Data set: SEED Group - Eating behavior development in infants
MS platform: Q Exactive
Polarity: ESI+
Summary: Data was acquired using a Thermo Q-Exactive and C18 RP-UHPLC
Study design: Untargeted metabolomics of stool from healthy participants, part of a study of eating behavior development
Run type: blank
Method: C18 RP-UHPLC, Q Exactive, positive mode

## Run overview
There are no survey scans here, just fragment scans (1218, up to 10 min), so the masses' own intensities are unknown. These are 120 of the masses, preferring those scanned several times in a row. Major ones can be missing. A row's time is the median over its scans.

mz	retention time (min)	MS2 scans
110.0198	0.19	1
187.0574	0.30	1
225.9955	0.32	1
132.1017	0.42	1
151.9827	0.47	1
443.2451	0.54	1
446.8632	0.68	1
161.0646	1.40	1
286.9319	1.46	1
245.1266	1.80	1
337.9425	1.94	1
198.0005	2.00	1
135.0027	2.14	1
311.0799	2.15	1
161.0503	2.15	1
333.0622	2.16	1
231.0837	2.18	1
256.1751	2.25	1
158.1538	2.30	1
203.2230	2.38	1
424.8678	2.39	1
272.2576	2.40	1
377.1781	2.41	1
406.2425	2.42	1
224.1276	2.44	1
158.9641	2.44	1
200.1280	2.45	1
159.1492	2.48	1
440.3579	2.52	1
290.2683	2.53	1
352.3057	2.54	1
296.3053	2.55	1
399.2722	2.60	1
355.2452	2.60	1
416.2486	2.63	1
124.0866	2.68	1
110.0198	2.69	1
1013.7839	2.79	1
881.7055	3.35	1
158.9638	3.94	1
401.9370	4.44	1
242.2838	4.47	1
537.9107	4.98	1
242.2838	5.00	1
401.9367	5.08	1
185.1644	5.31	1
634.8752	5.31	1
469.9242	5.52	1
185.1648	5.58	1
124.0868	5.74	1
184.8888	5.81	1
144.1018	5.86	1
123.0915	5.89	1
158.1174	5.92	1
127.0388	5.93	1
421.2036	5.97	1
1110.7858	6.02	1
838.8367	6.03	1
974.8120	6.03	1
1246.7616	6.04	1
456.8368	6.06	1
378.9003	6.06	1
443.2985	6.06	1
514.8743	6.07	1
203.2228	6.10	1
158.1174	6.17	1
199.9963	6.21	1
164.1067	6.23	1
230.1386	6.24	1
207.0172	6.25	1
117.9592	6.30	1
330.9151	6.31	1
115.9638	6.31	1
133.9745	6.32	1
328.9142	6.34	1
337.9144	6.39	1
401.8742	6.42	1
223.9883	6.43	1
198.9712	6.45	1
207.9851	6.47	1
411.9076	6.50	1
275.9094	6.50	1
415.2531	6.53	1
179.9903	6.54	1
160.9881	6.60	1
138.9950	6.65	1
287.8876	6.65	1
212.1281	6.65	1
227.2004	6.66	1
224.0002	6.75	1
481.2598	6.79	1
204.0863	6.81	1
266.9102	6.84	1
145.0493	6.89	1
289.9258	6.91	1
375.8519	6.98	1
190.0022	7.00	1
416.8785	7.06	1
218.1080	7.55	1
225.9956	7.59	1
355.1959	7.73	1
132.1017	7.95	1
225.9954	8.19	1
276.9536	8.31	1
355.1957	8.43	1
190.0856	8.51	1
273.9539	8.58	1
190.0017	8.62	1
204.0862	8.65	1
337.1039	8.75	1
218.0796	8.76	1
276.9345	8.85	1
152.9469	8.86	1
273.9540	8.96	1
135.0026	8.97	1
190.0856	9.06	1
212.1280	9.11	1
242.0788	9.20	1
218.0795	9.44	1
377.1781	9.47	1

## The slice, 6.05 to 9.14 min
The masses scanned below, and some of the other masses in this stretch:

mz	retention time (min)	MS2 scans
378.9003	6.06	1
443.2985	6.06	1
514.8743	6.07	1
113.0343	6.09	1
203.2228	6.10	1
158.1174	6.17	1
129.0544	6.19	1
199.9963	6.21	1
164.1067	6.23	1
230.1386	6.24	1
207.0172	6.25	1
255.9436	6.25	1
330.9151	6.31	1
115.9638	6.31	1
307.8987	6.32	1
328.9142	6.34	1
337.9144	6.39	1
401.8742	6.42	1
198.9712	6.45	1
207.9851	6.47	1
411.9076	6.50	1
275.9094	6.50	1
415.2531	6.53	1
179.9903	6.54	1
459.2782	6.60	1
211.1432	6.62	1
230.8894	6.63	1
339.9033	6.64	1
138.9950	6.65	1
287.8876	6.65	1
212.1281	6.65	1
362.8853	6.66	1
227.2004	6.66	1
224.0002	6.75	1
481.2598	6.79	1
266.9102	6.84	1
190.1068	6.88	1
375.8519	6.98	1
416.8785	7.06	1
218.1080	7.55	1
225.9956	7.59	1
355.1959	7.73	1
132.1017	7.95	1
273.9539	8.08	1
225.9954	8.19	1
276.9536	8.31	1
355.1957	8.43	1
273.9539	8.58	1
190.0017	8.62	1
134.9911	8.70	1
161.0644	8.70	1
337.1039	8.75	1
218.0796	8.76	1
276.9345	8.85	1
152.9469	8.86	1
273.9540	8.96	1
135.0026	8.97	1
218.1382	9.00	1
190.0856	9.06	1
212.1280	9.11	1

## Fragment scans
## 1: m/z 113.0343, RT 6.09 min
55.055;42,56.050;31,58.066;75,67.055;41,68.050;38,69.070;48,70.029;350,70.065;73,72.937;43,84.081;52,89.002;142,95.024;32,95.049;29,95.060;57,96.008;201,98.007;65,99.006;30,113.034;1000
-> [M+H]+ of C4H4N2O2; best candidate, uncertain: Uracil, O=c1cc[nH]c(=O)[nH]1.

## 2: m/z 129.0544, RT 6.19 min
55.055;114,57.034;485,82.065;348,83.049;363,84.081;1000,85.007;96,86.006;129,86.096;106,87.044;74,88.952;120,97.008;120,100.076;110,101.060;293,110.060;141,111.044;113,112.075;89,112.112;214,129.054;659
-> Neutral losses: H2O to 111.044, CO to 101.060, CH2O2 to 83.049, C2H2O3 to 55.055. Small ions: 111.044 C6H7O2+, 101.060 C5H9O2+, 87.044 C4H7O2+, 83.049 C5H7O+, 57.034 C3H5O+, 55.055 C4H7+.

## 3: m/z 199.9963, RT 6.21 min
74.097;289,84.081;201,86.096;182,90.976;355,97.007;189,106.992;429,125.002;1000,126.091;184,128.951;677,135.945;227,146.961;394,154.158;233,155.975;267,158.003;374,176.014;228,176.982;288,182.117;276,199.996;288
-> Reads as inorganic or metal-containing ion. This scan alone may not settle the call.

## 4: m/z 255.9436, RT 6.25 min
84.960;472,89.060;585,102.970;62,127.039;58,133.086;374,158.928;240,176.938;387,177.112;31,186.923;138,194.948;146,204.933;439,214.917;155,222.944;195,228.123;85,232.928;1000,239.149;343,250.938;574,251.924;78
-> Reads as inorganic or metal-containing ion.

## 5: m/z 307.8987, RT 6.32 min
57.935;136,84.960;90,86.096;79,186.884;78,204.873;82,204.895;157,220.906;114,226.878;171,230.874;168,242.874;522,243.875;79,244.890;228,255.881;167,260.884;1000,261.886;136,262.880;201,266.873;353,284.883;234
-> Reads as inorganic or metal-containing ion.

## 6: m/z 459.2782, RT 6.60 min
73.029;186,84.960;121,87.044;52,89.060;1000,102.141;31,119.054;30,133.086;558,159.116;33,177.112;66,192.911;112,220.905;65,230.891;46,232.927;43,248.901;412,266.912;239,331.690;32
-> [M+H]+ of C20H42O11; best candidate, uncertain: decaethylene glycol, OCCOCCOCCOCCOCCOCCOCCOCCOCCOCCO. This scan alone may not settle the call.
Assigned peaks: 73.029 = C3H5O2+; 87.044 = C4H7O2+; 89.060 = C4H9O2+; 133.086 = C6H13O3+; 177.112 = C8H17O4+
Possible structures for C20H42O11 [M+H]+ (probability): decaethylene glycol, OCCOCCOCCOCCOCCOCCOCCOCCOCCOCCO (0.59); not listed (0.41)

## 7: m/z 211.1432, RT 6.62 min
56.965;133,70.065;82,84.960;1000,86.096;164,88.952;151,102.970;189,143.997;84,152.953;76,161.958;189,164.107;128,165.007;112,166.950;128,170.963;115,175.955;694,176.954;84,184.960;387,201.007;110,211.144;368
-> Tentative composition C11H19N2O2+. This scan alone may not settle the call. Much of the strong signal is not assigned to this ion.

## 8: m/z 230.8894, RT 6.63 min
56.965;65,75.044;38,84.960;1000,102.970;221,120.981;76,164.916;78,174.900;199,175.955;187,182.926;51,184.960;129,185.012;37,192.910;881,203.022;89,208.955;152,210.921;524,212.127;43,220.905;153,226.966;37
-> Reads as inorganic or metal-containing ion.

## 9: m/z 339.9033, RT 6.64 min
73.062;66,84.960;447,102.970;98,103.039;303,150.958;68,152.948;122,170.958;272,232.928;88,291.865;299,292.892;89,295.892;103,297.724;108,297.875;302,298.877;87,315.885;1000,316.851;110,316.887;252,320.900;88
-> Reads as inorganic or metal-containing ion.

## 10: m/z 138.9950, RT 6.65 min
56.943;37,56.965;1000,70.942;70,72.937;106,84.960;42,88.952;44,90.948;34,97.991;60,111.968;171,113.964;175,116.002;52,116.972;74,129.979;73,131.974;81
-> Reads as inorganic or metal-containing ion.

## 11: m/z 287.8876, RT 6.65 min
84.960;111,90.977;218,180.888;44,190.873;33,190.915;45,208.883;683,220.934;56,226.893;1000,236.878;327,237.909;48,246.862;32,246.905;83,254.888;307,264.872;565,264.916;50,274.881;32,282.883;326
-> Reads as inorganic or metal-containing ion.

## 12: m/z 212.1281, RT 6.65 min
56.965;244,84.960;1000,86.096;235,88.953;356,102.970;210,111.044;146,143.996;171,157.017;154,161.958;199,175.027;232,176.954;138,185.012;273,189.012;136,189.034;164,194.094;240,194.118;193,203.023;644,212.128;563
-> The ion is C11H18NO3+. Much of the strong signal is not assigned to this ion.

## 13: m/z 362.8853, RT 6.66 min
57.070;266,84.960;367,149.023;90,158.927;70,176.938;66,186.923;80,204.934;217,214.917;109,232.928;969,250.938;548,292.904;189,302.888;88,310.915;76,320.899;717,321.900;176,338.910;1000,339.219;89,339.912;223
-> Reads as inorganic or metal-containing ion.

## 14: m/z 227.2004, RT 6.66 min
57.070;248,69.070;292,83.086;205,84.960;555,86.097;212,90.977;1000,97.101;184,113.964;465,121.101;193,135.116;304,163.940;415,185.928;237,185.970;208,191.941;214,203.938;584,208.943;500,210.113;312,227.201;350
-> Small ions: 97.101 C7H13+, 83.086 C6H11+, 69.070 C5H9+, 57.070 C4H9+.

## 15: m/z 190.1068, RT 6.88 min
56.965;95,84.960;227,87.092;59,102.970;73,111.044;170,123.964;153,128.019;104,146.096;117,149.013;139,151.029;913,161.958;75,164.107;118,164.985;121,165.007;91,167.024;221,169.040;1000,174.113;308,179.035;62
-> Tentative composition C8H16NO4+. Much of the strong signal is not assigned to this ion.

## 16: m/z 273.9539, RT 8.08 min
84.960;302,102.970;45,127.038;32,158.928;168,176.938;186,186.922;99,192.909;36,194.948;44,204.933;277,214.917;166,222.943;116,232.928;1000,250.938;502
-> Reads as inorganic or metal-containing ion.

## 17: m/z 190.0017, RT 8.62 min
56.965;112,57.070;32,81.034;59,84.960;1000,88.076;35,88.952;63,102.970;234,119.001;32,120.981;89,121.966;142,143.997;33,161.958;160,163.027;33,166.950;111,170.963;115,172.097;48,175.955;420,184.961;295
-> Reads as inorganic or metal-containing ion.

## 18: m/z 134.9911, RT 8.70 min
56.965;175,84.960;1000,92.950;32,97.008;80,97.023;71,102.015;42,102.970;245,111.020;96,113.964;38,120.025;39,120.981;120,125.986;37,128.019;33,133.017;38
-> Reads as inorganic or metal-containing ion. This scan alone may not settle the call.

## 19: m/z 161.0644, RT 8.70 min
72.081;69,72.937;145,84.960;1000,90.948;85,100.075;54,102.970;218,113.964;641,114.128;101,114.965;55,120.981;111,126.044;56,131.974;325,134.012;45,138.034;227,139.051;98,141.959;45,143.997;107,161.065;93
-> Not annotated.

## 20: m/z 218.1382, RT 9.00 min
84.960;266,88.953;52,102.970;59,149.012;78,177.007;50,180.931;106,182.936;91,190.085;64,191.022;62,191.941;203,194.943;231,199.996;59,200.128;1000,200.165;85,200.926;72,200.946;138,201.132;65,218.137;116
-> Tentative composition C10H20NO4+.
Assigned peaks: 200.128 = C10H18NO3+ loss of H2O; 218.137 = C10H20NO4+ (precursor)

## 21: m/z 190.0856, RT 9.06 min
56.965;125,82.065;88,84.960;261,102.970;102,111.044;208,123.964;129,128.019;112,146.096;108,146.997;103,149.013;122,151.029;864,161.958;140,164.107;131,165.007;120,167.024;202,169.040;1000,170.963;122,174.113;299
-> Neutral losses: CO2 to 146.096. Small ions: 146.096 C10H12N+, 111.044 C6H7O2+, 82.065 C5H8N+.

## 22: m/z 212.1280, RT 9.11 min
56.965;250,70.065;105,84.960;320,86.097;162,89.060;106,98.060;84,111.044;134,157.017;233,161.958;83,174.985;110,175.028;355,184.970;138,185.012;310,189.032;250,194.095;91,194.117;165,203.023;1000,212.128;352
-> Tentative composition C11H18NO3+. Much of the strong signal is not assigned to this ion.

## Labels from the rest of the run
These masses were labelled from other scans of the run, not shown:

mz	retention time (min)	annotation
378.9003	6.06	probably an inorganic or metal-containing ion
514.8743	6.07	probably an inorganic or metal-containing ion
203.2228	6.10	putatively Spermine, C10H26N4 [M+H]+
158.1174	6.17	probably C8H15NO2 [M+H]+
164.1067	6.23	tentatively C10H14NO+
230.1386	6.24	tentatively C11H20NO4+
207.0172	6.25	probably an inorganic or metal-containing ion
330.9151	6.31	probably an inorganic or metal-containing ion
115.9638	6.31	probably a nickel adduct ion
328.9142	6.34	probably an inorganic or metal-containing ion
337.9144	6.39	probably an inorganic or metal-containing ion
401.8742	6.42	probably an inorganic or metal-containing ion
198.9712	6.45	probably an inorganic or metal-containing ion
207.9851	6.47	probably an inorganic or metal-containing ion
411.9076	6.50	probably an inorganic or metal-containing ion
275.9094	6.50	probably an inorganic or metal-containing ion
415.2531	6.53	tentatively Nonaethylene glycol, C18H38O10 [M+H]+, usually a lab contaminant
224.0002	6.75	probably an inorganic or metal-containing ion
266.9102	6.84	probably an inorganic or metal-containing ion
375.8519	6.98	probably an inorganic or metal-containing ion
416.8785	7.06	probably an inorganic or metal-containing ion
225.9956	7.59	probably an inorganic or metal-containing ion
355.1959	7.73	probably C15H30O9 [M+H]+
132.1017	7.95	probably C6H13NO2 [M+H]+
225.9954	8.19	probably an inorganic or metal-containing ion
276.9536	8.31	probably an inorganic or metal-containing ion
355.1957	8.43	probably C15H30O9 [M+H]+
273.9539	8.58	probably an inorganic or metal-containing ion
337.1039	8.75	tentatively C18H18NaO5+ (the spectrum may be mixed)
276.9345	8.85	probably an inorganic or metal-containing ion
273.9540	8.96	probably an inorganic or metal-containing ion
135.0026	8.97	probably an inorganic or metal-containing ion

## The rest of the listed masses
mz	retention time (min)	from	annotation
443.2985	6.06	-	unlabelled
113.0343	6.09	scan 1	tentatively Uracil, C4H4N2O2 [M+H]+
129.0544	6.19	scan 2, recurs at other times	unlabelled (perhaps background, or a peak's tail)
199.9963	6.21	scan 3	probably an inorganic or metal-containing ion
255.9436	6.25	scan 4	probably an inorganic or metal-containing ion
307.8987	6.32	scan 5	probably an inorganic or metal-containing ion
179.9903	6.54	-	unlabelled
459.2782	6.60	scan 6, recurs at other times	tentatively decaethylene glycol, C20H42O11 [M+H]+, usually a lab contaminant (perhaps background, or a peak's tail)
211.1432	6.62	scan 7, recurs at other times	tentatively C11H19N2O2+ (the spectrum may be mixed) (perhaps background, or a peak's tail)
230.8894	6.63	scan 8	probably an inorganic or metal-containing ion
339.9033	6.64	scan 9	probably an inorganic or metal-containing ion
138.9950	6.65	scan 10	probably an inorganic or metal-containing ion
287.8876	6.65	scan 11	probably an inorganic or metal-containing ion
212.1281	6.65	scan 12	probably C11H18NO3+ (the spectrum may be mixed)
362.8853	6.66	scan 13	probably an inorganic or metal-containing ion
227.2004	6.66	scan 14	unlabelled
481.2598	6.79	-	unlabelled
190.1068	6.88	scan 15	tentatively C8H16NO4+ (the spectrum may be mixed)
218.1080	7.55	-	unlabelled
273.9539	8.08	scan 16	probably an inorganic or metal-containing ion
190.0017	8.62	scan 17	probably an inorganic or metal-containing ion
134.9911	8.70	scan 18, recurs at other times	probably an inorganic or metal-containing ion (perhaps background, or a peak's tail)
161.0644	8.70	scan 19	unlabelled
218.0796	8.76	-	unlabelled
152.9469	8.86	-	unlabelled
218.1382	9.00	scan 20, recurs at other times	tentatively C10H20NO4+ (perhaps background, or a peak's tail)
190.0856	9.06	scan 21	unlabelled
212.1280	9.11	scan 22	tentatively C11H18NO3+ (the spectrum may be mixed)